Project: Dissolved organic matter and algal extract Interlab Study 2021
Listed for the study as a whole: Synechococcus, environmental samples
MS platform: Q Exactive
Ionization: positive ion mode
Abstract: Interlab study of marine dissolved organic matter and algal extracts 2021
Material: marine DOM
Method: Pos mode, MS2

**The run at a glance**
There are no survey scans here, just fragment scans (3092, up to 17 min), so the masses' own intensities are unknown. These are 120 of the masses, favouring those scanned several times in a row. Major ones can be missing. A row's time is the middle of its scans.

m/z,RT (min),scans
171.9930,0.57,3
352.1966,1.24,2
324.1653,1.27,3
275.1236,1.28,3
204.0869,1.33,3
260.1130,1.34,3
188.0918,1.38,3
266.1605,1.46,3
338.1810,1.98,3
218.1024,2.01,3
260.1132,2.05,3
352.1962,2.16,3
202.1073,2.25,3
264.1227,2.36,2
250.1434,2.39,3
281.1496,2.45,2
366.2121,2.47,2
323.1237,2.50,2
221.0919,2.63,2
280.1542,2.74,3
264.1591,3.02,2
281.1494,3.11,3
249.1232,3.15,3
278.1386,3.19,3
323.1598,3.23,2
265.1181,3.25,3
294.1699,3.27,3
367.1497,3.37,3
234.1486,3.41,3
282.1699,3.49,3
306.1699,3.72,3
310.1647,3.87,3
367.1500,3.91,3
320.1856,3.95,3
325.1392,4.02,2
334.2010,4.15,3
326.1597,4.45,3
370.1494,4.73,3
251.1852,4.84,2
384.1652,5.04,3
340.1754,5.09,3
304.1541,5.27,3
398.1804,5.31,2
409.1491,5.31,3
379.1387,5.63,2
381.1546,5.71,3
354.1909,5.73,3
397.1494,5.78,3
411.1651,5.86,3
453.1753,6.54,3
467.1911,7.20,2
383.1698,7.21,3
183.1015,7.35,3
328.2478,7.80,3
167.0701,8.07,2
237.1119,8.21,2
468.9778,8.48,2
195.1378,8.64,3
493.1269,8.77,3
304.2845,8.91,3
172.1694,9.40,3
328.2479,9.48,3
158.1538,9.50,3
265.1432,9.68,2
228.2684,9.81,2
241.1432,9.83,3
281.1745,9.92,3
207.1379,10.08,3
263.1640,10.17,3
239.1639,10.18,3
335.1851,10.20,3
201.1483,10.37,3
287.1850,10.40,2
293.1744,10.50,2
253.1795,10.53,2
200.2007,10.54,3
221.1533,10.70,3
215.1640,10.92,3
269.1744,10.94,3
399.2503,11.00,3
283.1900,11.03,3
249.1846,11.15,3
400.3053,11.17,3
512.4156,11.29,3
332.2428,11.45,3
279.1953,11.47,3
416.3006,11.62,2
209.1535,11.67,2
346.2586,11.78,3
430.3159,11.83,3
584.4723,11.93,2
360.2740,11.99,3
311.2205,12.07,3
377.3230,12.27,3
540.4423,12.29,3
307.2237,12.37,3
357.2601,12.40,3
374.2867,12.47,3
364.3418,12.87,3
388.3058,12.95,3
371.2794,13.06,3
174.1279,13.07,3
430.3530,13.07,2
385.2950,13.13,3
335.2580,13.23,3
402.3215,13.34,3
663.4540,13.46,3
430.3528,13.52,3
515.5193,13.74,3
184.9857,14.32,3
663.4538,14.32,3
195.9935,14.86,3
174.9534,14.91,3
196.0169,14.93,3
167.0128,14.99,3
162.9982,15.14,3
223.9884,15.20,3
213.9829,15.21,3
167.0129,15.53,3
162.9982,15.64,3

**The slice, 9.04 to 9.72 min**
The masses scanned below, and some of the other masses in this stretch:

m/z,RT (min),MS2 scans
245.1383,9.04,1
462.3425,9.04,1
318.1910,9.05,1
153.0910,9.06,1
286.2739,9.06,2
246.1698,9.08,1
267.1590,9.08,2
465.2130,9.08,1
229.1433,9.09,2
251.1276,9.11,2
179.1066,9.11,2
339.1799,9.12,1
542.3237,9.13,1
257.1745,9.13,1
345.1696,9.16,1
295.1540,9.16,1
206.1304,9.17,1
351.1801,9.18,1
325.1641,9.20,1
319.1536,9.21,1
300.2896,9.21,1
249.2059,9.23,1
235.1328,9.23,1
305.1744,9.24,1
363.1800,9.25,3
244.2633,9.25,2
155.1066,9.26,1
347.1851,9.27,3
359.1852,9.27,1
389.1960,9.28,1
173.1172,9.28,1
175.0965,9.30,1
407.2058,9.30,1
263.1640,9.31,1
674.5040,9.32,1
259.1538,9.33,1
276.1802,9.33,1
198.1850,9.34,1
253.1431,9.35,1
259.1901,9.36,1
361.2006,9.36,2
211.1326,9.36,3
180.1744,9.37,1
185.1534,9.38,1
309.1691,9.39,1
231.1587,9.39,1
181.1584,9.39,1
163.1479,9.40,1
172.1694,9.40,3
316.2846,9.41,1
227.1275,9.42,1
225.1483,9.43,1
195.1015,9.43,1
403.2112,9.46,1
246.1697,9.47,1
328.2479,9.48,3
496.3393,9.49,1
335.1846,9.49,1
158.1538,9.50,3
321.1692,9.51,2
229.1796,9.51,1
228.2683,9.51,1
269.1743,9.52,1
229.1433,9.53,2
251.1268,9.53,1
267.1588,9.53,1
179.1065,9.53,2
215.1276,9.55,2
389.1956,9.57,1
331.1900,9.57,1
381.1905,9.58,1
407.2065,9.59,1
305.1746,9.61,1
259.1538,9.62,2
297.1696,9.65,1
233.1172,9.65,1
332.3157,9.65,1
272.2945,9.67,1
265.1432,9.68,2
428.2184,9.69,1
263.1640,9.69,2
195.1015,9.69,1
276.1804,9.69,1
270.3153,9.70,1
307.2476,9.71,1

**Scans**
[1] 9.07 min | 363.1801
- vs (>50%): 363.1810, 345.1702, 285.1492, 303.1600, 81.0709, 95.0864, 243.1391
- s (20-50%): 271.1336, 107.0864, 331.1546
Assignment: Likely formula C20H26O6 ([M+H]+, ion C20H27O6+). Estimated probability 0.84.
Peaks:
  m/z 363.1810 precursor
  m/z 345.1702 C20H25O5+ (H2O lost)
  m/z 331.1546 C19H23O5+ (CH4O lost)
  m/z 303.1600 C18H23O4+ (C2H4O2 lost)
  m/z 285.1492 C18H21O3+ (C2H6O3 lost)
  m/z 271.1336 C17H19O3+ (C3H8O3 lost)
  m/z 243.1391 C16H19O2+
  m/z 107.0864 C8H11+
  m/z 95.0864 C7H11+
  m/z 81.0709 C6H9+

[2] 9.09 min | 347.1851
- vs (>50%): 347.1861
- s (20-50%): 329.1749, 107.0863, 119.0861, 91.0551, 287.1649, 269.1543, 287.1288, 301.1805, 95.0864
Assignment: Ion formula C20H27O5+; adduct and structure open. Estimated probability 0.99.
Peaks:
  m/z 347.1861 precursor
  m/z 329.1749 C20H25O4+ (H2O lost)
  m/z 301.1805 C19H25O3+ (CH2O2 lost)
  m/z 287.1649 C18H23O3+ (C2H4O2 lost)
  m/z 287.1288 C17H19O4+ (C3H8O lost)
  m/z 269.1543 C18H21O2+ (C2H6O3 lost)
  m/z 119.0861 C9H11+
  m/z 107.0863 C8H11+
  m/z 95.0864 C7H11+
  m/z 91.0551 C7H7+

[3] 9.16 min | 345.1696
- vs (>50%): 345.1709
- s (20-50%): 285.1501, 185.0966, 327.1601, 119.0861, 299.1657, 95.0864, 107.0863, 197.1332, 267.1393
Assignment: Ion formula C20H25O5+; adduct and structure open. Estimated probability 1.00.
Peaks:
  m/z 345.1709 precursor
  m/z 327.1601 C20H23O4+ (H2O lost)
  m/z 299.1657 C19H23O3+ (CH2O2 lost)
  m/z 285.1501 C18H21O3+ (C2H4O2 lost)
  m/z 267.1393 C18H19O2+ (C2H6O3 lost)
  m/z 197.1332 C15H17+
  m/z 185.0966 C13H13O+
  m/z 119.0861 C9H11+
  m/z 107.0863 C8H11+
  m/z 95.0864 C7H11+

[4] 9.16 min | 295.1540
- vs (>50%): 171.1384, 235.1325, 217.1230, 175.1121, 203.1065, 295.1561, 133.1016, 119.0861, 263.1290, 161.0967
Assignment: Likely formula C16H22O5 ([M+H]+, ion C16H23O5+). Estimated probability 0.83.
Peaks:
  m/z 295.1561 precursor
  m/z 263.1290 C15H19O4+ (CH4O lost)
  m/z 217.1230 C14H17O2+ (C2H6O3 lost)
  m/z 175.1121 C12H15O+
  m/z 171.1384 C10H19O2+
  m/z 161.0967 C11H13O+
  m/z 119.0861 C9H11+
Candidates for C16H22O5 [M+H]+, with the chance of each:
  COC12CC34OC3CCC(C)C4(C)C(O)C1=C(C)C(=O)O2, p=0.14
  something else, p=0.86

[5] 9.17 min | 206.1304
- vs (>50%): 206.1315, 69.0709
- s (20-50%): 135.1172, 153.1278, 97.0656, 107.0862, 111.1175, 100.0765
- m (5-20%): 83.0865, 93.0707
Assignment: By mass alone: 135.1172 C10H15+, 111.1175 C8H15+, 107.0862 C8H11+, 100.0765 C5H10NO+, 97.0656 C6H9O+, 93.0707 C7H9+, 83.0865 C6H11+.

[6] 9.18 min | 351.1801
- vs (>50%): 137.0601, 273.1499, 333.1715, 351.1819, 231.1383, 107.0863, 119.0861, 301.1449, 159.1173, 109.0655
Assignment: Likely formula C19H26O6 ([M+H]+, ion C19H27O6+). Estimated probability 0.86.
Peaks:
  m/z 351.1819 precursor
  m/z 333.1715 C19H25O5+ (H2O lost)
  m/z 301.1449 C18H21O4+
  m/z 273.1499 C17H21O3+ (C2H6O3 lost)
  m/z 231.1383 C15H19O2+
  m/z 159.1173 C12H15+
  m/z 137.0601 C8H9O2+
  m/z 119.0861 C9H11+
  m/z 109.0655 C7H9O+
  m/z 107.0863 C8H11+

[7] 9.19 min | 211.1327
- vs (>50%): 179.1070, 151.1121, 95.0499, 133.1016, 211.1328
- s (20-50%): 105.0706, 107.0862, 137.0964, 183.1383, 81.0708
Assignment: Ion formula C12H19O3+; adduct and structure open. Estimated probability 1.00.
Peaks:
  m/z 211.1328 precursor
  m/z 183.1383 C11H19O2+ (CO lost)
  m/z 179.1070 C11H15O2+ (CH4O lost)
  m/z 151.1121 C10H15O+ (C2H4O2 lost)
  m/z 137.0964 C9H13O+ (C3H6O2 lost)
  m/z 107.0862 C8H11+
  m/z 105.0706 C8H9+
  m/z 95.0499 C6H7O+
  m/z 81.0708 C6H9+

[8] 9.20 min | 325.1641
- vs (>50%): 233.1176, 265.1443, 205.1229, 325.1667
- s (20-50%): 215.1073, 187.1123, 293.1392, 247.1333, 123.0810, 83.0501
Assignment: Likely formula C17H24O6 ([M+H]+, ion C17H25O6+). Estimated probability 0.84.
Peaks:
  m/z 325.1667 precursor
  m/z 293.1392 C16H21O5+ (CH4O lost)
  m/z 265.1443 C15H21O4+ (C2H4O2 lost)
  m/z 247.1333 C15H19O3+ (C2H6O3 lost)
  m/z 233.1176 C14H17O3+ (C3H8O3 lost)
  m/z 215.1073 C14H15O2+
  m/z 205.1229 C13H17O2+
  m/z 187.1123 C13H15O+
  m/z 83.0501 C5H7O+

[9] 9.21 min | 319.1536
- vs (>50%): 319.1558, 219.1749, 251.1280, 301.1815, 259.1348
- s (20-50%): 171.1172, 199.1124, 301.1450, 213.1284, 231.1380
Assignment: Ion formula C18H23O5+; adduct and structure open. Estimated probability 0.98.
Peaks:
  m/z 319.1558 precursor
  m/z 301.1450 C18H21O4+ (H2O lost)
  m/z 259.1348 C16H19O3+ (C2H4O2 lost)
  m/z 251.1280 C14H19O4+ (C4H4O lost)
  m/z 231.1380 C15H19O2+ (C3H4O3 lost)
  m/z 219.1749 C15H23O+ (C3O4 lost)
  m/z 213.1284 C15H17O+
  m/z 199.1124 C14H15O+
  m/z 171.1172 C13H15+

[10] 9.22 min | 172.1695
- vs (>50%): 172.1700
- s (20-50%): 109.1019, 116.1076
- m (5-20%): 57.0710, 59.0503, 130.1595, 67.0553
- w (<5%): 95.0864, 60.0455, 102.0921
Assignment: Likely formula C10H21NO ([M+H]+, ion C10H22NO+). Estimated probability 0.99.
Peaks:
  m/z 172.1700 precursor
  m/z 130.1595 C8H20N+ (C2H2O lost)
  m/z 116.1076 C6H14NO+ (C4H8 lost)
  m/z 109.1019 C8H13+
  m/z 102.0921 C5H12NO+ (C5H10 lost)
  m/z 95.0864 C7H11+
  m/z 67.0553 C5H7+
  m/z 60.0455 C2H6NO+
  m/z 59.0503 C3H7O+
  m/z 57.0710 C4H9+
Candidates for C10H21NO [M+H]+, with the chance of each:
  N,N-Dibutylacetamide, CCCCN(CCCC)C(C)=O, p=0.10
  something else, p=0.90

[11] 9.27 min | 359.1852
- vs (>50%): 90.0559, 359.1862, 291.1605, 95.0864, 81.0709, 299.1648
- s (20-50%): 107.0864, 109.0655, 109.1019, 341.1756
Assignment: Ion formula C21H27O5+; adduct and structure open. Estimated probability 1.00.
Peaks:
  m/z 359.1862 precursor
  m/z 341.1756 C21H25O4+ (H2O lost)
  m/z 299.1648 C19H23O3+ (C2H4O2 lost)
  m/z 291.1605 C17H23O4+ (C4H4O lost)
  m/z 109.1019 C8H13+
  m/z 109.0655 C7H9O+
  m/z 107.0864 C8H11+
  m/z 95.0864 C7H11+
  m/z 81.0709 C6H9+

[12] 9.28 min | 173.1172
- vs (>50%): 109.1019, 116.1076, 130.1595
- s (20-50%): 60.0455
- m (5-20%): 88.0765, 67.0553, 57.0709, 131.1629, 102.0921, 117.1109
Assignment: Likely formula C9H16O3 ([M+H]+, ion C9H17O3+).

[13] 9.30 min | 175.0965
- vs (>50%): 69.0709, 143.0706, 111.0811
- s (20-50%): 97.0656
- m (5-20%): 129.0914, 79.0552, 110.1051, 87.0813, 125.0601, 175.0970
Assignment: Ion formula C8H15O4+; adduct and structure open. Estimated probability 1.00.
Peaks:
  m/z 175.0970 precursor
  m/z 143.0706 C7H11O3+ (CH4O lost)
  m/z 129.0914 C7H13O2+ (CH2O2 lost)
  m/z 125.0601 C7H9O2+
  m/z 111.0811 C7H11O+ (CH2O2 + H2O lost)
  m/z 97.0656 C6H9O+ (C2H6O3 lost)
  m/z 87.0813 C5H11O+ (C3H4O3 lost)
  m/z 79.0552 C6H7+
  m/z 69.0709 C5H9+

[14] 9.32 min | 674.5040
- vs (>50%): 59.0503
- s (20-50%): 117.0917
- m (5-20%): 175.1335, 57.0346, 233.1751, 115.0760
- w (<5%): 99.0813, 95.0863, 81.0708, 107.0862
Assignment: Best structure, with high confidence: PPG (11), CC(O)COC(C)COC(C)COC(C)COC(C)COC(C)COC(C)COC(C)COC(C)COC(C)COC(C)CO (C33H68O12, [M+NH4]+). Estimated probability 0.92.
Peaks:
  m/z 233.1751 C12H25O4+
  m/z 175.1335 C9H19O3+
  m/z 117.0917 C6H13O2+
  m/z 115.0760 C6H11O2+
  m/z 59.0503 C3H7O+
  m/z 57.0346 C3H5O+
Candidates for C33H68O12 [M+NH4]+, with the chance of each:
  PPG (11), CC(O)COC(C)COC(C)COC(C)COC(C)COC(C)COC(C)COC(C)COC(C)COC(C)COC(C)CO, p=0.92
  something else, p=0.08

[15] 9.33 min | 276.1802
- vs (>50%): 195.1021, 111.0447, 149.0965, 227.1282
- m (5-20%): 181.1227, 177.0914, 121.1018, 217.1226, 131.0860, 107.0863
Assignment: Likely formula C13H22O5 ([M+NH4]+, ion C13H26NO5+). Estimated probability 0.98.
Peaks:
  m/z 227.1282 C12H19O4+
  m/z 195.1021 C11H15O3+
  m/z 181.1227 C11H17O2+
  m/z 177.0914 C11H13O2+
  m/z 149.0965 C10H13O+
  m/z 131.0860 C10H11+
  m/z 111.0447 C6H7O2+
  m/z 107.0863 C8H11+
Candidates for C13H22O5 [M+NH4]+, with the chance of each:
  dimethyl 6-oxoundecanedioate, COC(=O)CCCCC(=O)CCCCC(=O)OC, p=0.20
  something else, p=0.80

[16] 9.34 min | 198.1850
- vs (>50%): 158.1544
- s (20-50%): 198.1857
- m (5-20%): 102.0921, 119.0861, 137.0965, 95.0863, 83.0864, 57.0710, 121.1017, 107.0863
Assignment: Ion formula C12H24NO+; adduct and structure open. Estimated probability 1.00.
Peaks:
  m/z 198.1857 precursor
  m/z 158.1544 C9H20NO+ (C3H4 lost)
  m/z 107.0863 C8H11+
  m/z 95.0863 C7H11+
  m/z 83.0864 C6H11+
  m/z 57.0710 C4H9+

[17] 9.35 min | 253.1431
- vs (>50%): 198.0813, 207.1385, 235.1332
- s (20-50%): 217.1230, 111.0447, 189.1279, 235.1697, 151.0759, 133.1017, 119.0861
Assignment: Likely formula C14H20O4 ([M+H]+, ion C14H21O4+). Estimated probability 0.71.
Peaks:
  m/z 235.1332 C14H19O3+ (H2O lost)
  m/z 217.1230 C14H17O2+ (2 H2O lost)
  m/z 207.1385 C13H19O2+ (CH2O2 lost)
  m/z 189.1279 C13H17O+ (CH2O2 + H2O lost)
  m/z 151.0759 C9H11O2+
  m/z 119.0861 C9H11+
  m/z 111.0447 C6H7O2+

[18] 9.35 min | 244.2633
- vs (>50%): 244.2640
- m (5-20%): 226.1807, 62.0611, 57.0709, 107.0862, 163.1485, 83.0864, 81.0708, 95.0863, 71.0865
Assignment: Tentative composition C15H34NO+.

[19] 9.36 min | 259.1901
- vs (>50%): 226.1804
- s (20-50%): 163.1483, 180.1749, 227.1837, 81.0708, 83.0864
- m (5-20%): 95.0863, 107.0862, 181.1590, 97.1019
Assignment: Likely formula C14H26O4 ([M+H]+, ion C14H27O4+). Estimated probability 0.92.
Peaks:
  m/z 181.1590 C12H21O+ (C2H6O3 lost)
  m/z 163.1483 C12H19+
  m/z 107.0862 C8H11+
  m/z 97.1019 C7H13+
  m/z 95.0863 C7H11+
  m/z 83.0864 C6H11+
  m/z 81.0708 C6H9+

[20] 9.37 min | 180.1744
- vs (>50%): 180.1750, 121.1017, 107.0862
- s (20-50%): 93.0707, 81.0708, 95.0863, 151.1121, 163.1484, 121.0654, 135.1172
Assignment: Ion formula C12H22N+; adduct and structure open. Estimated probability 1.00.
Peaks:
  m/z 180.1750 precursor
  m/z 163.1484 C12H19+ (NH3 lost)
  m/z 135.1172 C10H15+ (C2H7N lost)
  m/z 107.0862 C8H11+ (C4H11N lost)
  m/z 95.0863 C7H11+ (C5H11N lost)
  m/z 93.0707 C7H9+ (C5H13N lost)
  m/z 81.0708 C6H9+ (C6H13N lost)

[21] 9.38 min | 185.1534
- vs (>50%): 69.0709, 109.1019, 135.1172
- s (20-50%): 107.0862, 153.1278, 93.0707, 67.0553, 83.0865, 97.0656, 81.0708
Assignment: Likely formula C11H20O2 ([M+H]+, ion C11H21O2+). Estimated probability 0.89.
Peaks:
  m/z 153.1278 C10H17O+ (CH4O lost)
  m/z 135.1172 C10H15+
  m/z 109.1019 C8H13+ (C3H8O2 lost)
  m/z 107.0862 C8H11+
  m/z 97.0656 C6H9O+ (C5H12O lost)
  m/z 93.0707 C7H9+
  m/z 83.0865 C6H11+
  m/z 81.0708 C6H9+
  m/z 69.0709 C5H9+
  m/z 67.0553 C5H7+

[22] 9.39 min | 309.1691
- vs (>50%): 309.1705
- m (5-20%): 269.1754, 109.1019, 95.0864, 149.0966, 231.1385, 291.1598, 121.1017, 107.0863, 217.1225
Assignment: Ion formula C17H25O5+; adduct and structure open. Estimated probability 1.00.
Peaks:
  m/z 309.1705 precursor
  m/z 291.1598 C17H23O4+ (H2O lost)
  m/z 231.1385 C15H19O2+ (C2H6O3 lost)
  m/z 217.1225 C14H17O2+ (C3H8O3 lost)
  m/z 149.0966 C10H13O+
  m/z 109.1019 C8H13+
  m/z 107.0863 C8H11+
  m/z 95.0864 C7H11+

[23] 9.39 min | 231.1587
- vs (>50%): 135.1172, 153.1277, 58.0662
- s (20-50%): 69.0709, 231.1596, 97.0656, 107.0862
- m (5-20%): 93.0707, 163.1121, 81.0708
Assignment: Tentatively 11-methoxy-11-oxoundecanoic acid, COC(=O)CCCCCCCCCC(=O)O or a related isomer (C12H22O4, [M+H]+). Estimated probability 0.51.
Peaks:
  m/z 231.1596 precursor
  m/z 163.1121 C11H15O+
  m/z 153.1277 C10H17O+ (C2H6O3 lost)
  m/z 135.1172 C10H15+
  m/z 107.0862 C8H11+
  m/z 97.0656 C6H9O+
  m/z 93.0707 C7H9+
  m/z 81.0708 C6H9+
  m/z 69.0709 C5H9+
Candidates for C12H22O4 [M+H]+, with the chance of each:
  11-methoxy-11-oxoundecanoic acid, COC(=O)CCCCCCCCCC(=O)O, p=0.11
  Dodecanedioic acid, O=C(O)CCCCCCCCCCC(=O)O, p=0.11
  something else, p=0.78

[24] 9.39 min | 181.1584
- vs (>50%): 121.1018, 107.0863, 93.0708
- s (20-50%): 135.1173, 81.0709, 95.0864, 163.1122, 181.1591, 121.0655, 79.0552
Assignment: Ion formula C12H21O+; adduct and structure open. Estimated probability 1.00.
Peaks:
  m/z 181.1591 precursor
  m/z 135.1173 C10H15+ (C2H6O lost)
  m/z 107.0863 C8H11+ (C4H10O lost)
  m/z 95.0864 C7H11+ (C5H10O lost)
  m/z 93.0708 C7H9+ (C5H12O lost)
  m/z 81.0709 C6H9+
  m/z 79.0552 C6H7+

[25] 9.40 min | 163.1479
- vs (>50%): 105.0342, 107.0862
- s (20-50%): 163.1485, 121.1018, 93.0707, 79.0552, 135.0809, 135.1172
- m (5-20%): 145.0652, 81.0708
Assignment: Ion formula C12H19+; adduct and structure open. Estimated probability 1.00.
Peaks:
  m/z 163.1485 precursor
  m/z 135.1172 C10H15+ (C2H4 lost)
  m/z 107.0862 C8H11+ (C4H8 lost)
  m/z 93.0707 C7H9+ (C5H10 lost)
  m/z 81.0708 C6H9+ (C6H10 lost)
  m/z 79.0552 C6H7+ (C6H12 lost)

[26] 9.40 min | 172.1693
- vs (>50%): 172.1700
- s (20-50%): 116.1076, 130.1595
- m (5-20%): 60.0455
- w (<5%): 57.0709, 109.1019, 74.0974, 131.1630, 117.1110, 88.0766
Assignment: [M+H]+ of C10H21NO, probably N,N-Dibutylacetamide, CCCCN(CCCC)C(C)=O. Estimated probability 0.71.
Peaks:
  m/z 172.1700 precursor
  m/z 130.1595 C8H20N+ (C2H2O lost)
  m/z 116.1076 C6H14NO+ from *N(CCCC)C(C)=O
  m/z 109.1019 C8H13+
  m/z 88.0766 C4H10NO+ (C6H12 lost)
  m/z 74.0974 C4H12N+ (C6H10O lost)
  m/z 60.0455 C2H6NO+
  m/z 57.0709 C4H9+ from *CCCC
Candidates for C10H21NO [M+H]+, with the chance of each:
  N,N-Dibutylacetamide, CCCCN(CCCC)C(C)=O, p=0.71
  something else, p=0.29

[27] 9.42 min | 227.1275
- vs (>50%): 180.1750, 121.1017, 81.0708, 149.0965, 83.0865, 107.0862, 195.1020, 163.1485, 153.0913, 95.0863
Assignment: Likely formula C12H18O4 ([M+H]+, ion C12H19O4+). Estimated probability 0.96.
Peaks:
  m/z 195.1020 C11H15O3+ (CH4O lost)
  m/z 153.0913 C9H13O2+ (C3H6O2 lost)
  m/z 149.0965 C10H13O+ (C2H6O3 lost)
  m/z 107.0862 C8H11+
  m/z 95.0863 C7H11+
  m/z 83.0865 C6H11+
  m/z 81.0708 C6H9+

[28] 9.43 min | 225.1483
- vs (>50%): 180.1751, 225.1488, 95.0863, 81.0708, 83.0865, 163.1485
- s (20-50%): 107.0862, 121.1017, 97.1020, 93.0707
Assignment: Ion formula C13H21O3+; adduct and structure open. Estimated probability 0.98.
Peaks:
  m/z 225.1488 precursor
  m/z 163.1485 C12H19+ (CH2O3 lost)
  m/z 107.0862 C8H11+
  m/z 97.1020 C7H13+
  m/z 95.0863 C7H11+
  m/z 93.0707 C7H9+
  m/z 83.0865 C6H11+
  m/z 81.0708 C6H9+

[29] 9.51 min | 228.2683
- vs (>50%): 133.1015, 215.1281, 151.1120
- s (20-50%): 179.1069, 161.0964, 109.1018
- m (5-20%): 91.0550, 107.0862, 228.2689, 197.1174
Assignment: Tentative composition C15H34N+. This spectrum alone may not be enough to confirm it. Much of the strong signal is not assigned to this ion.

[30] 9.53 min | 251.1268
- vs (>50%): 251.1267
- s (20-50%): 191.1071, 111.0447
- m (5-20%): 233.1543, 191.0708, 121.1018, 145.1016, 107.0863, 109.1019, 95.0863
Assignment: Neutral losses: C2H4O2 to 191.1071. By mass alone: 111.0447 C6H7O2+, 109.1019 C8H13+, 107.0863 C8H11+, 95.0863 C7H11+.

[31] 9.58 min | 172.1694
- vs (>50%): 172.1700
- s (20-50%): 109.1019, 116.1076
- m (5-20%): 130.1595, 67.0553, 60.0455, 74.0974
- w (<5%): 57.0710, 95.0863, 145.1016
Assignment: Likely formula C10H21NO ([M+H]+, ion C10H22NO+). Estimated probability 0.99.
Peaks:
  m/z 172.1700 precursor
  m/z 130.1595 C8H20N+ (C2H2O lost)
  m/z 116.1076 C6H14NO+ (C4H8 lost)
  m/z 109.1019 C8H13+
  m/z 95.0863 C7H11+
  m/z 74.0974 C4H12N+ (C6H10O lost)
  m/z 67.0553 C5H7+
  m/z 60.0455 C2H6NO+
  m/z 57.0710 C4H9+
Candidates for C10H21NO [M+H]+, with the chance of each:
  N,N-Dibutylacetamide, CCCCN(CCCC)C(C)=O, p=0.10
  something else, p=0.90

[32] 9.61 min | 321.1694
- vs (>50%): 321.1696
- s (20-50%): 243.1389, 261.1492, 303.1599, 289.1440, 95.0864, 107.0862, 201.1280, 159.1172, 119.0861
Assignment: Ion formula C18H25O5+; adduct and structure open. Estimated probability 1.00.
Peaks:
  m/z 321.1696 precursor
  m/z 303.1599 C18H23O4+ (H2O lost)
  m/z 289.1440 C17H21O4+ (CH4O lost)
  m/z 261.1492 C16H21O3+ (C2H4O2 lost)
  m/z 243.1389 C16H19O2+ (C2H6O3 lost)
  m/z 201.1280 C14H17O+
  m/z 159.1172 C12H15+
  m/z 119.0861 C9H11+
  m/z 107.0862 C8H11+
  m/z 95.0864 C7H11+

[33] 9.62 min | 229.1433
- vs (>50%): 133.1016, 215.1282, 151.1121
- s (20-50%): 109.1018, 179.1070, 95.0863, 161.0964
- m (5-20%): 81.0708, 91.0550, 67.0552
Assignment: Likely formula C12H20O4 ([M+H]+, ion C12H21O4+). Estimated probability 0.95.
Peaks:
  m/z 215.1282 C11H19O4+ (CH2 lost)
  m/z 179.1070 C11H15O2+
  m/z 161.0964 C11H13O+
  m/z 151.1121 C10H15O+ (C2H6O3 lost)
  m/z 109.1018 C8H13+
  m/z 95.0863 C7H11+
  m/z 91.0550 C7H7+
  m/z 81.0708 C6H9+
  m/z 67.0552 C5H7+

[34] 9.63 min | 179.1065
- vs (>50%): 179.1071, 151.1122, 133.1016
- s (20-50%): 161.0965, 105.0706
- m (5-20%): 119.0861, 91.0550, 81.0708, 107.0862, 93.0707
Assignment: Ion formula C11H15O2+; adduct and structure open. Estimated probability 1.00.
Peaks:
  m/z 179.1071 precursor
  m/z 161.0965 C11H13O+ (H2O lost)
  m/z 151.1122 C10H15O+ (CO lost)
  m/z 119.0861 C9H11+ (C2H4O2 lost)
  m/z 107.0862 C8H11+ (C3H4O2 lost)
  m/z 105.0706 C8H9+ (C3H6O2 lost)
  m/z 93.0707 C7H9+ (C4H6O2 lost)
  m/z 91.0550 C7H7+ (C4H8O2 lost)
  m/z 81.0708 C6H9+ (C5H6O2 lost)

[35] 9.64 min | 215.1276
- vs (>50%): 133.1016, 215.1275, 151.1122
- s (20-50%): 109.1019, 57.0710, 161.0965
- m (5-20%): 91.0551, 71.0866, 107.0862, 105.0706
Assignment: Ion formula C11H19O4+; adduct and structure open. Estimated probability 1.00.
Peaks:
  m/z 215.1275 precursor
  m/z 161.0965 C11H13O+ (3 H2O lost)
  m/z 151.1122 C10H15O+ (CH2O2 + H2O lost)
  m/z 109.1019 C8H13+
  m/z 107.0862 C8H11+
  m/z 105.0706 C8H9+
  m/z 91.0551 C7H7+
  m/z 71.0866 C5H11+
  m/z 57.0710 C4H9+

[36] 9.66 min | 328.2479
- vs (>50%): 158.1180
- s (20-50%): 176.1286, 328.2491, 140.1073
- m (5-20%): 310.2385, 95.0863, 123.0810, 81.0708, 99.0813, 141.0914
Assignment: C18H33NO4, [M+H]+: CC(C)CC1NC(=O)CCCCCCCC(C)OC(=O)CC1O or an isomer (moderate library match).
Peaks:
  m/z 328.2491 precursor
  m/z 310.2385 C18H32NO3+ (H2O lost)
  m/z 176.1286 C8H18NO3+
  m/z 158.1180 C8H16NO2+
  m/z 140.1073 C8H14NO+

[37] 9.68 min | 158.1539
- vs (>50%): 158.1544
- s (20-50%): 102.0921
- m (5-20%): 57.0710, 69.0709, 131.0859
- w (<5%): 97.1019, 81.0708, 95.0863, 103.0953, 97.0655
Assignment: Likely formula C9H19NO ([M+H]+, ion C9H20NO+). Estimated probability 0.94.
Peaks:
  m/z 158.1544 precursor
  m/z 102.0921 C5H12NO+ (C4H8 lost)
  m/z 97.1019 C7H13+ (C2H7NO lost)
  m/z 95.0863 C7H11+
  m/z 81.0708 C6H9+
  m/z 69.0709 C5H9+ (C4H11NO lost)
  m/z 57.0710 C4H9+

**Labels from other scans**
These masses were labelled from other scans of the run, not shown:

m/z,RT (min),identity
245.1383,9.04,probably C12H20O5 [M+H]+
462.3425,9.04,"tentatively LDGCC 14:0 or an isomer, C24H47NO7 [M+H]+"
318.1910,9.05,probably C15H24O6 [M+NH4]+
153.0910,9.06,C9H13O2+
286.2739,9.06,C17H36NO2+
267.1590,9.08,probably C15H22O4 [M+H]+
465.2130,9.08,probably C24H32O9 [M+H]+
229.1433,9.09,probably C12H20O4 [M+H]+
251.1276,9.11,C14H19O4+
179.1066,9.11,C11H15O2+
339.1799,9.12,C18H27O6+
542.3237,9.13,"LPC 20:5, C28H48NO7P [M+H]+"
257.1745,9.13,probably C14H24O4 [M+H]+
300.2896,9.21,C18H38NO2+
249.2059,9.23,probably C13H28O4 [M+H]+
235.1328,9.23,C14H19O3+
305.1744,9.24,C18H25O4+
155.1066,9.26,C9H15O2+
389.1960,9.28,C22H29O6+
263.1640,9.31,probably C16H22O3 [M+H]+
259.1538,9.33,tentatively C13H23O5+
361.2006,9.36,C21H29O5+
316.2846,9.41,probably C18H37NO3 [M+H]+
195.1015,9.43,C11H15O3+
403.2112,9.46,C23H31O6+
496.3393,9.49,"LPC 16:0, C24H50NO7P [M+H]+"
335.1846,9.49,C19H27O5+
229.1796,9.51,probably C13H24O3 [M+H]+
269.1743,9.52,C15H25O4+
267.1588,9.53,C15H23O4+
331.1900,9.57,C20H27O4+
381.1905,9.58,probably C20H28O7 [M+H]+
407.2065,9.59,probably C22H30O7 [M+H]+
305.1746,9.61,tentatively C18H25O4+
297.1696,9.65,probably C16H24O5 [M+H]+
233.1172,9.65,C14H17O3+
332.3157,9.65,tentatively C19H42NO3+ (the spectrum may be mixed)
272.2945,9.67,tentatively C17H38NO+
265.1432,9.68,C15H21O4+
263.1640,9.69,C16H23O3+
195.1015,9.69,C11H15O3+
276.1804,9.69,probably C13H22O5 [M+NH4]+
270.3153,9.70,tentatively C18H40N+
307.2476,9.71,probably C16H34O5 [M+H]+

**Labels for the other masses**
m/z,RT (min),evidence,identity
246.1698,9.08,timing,probably [M+NH4]+ of the molecule that gives 229.1433 (C12H20O4)
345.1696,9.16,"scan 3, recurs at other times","C20H25O5+ (perhaps background, or a peak's tail)"
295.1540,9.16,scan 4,probably C16H22O5 [M+H]+
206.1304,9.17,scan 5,no label
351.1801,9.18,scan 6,probably C19H26O6 [M+H]+
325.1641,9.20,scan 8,probably C17H24O6 [M+H]+
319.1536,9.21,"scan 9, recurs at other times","C18H23O5+ (perhaps background, or a peak's tail)"
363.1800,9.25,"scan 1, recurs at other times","probably C20H26O6 [M+H]+ (perhaps background, or a peak's tail)"
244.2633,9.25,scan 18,tentatively C15H34NO+
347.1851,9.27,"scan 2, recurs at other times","C20H27O5+ (perhaps background, or a peak's tail)"
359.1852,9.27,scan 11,C21H27O5+
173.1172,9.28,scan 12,probably C9H16O3 [M+H]+
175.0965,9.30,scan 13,C8H15O4+
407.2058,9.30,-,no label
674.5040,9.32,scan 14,"PPG (11), C33H68O12 [M+NH4]+, usually a lab contaminant"
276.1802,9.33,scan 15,probably C13H22O5 [M+NH4]+
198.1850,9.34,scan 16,C12H24NO+
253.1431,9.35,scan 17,probably C14H20O4 [M+H]+
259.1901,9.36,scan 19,probably C14H26O4 [M+H]+
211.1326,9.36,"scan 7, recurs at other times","C12H19O3+ (perhaps background, or a peak's tail)"
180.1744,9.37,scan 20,C12H22N+
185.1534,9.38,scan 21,probably C11H20O2 [M+H]+
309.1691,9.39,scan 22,C17H25O5+
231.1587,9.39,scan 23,"tentatively 11-methoxy-11-oxoundecanoic acid or an isomer, C12H22O4 [M+H]+"
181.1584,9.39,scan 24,C12H21O+
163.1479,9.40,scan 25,C12H19+
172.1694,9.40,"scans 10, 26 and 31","likely N,N-Dibutylacetamide, C10H21NO [M+H]+, usually a lab contaminant"
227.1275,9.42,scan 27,probably C12H18O4 [M+H]+
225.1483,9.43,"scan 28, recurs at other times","C13H21O3+ (perhaps background, or a peak's tail)"
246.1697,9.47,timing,probably [M+NH4]+ of the molecule that gives 229.1433 (C12H20O4)
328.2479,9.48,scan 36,"tentatively CC(C)CC1NC(=O)CCCCCCCC(C)OC(=O)CC1O or an isomer, C18H33NO4 [M+H]+"
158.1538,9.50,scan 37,probably C9H19NO [M+H]+
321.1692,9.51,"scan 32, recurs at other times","C18H25O5+ (perhaps background, or a peak's tail)"
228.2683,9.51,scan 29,tentatively C15H34N+ (the spectrum may be mixed)
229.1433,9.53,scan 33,probably C12H20O4 [M+H]+
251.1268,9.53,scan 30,no label
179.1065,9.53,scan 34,C11H15O2+
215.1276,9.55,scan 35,C11H19O4+
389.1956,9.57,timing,probably [M+H-H2O]+ of the molecule that gives 407.2065 (C22H30O7)
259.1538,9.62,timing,probably [M+H]+ of the molecule that gives 276.1804 (C13H22O5)
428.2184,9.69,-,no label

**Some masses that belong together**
- At 9.09 min, 2 masses probably come from one molecule, C12H20O4: 229.1433 [M+H]+ and 246.1698 [M+NH4]+.
- At 9.53 min, 2 masses probably come from one molecule, C12H20O4: 229.1433 [M+H]+ and 246.1697 [M+NH4]+.
- At 9.59 min, 2 masses probably come from one molecule, C22H30O7: 407.2065 [M+H]+ and 389.1956 [M+H-H2O]+.
- At 9.69 min, 2 masses probably come from one molecule, C13H22O5: 276.1804 [M+NH4]+ and 259.1538 [M+H]+.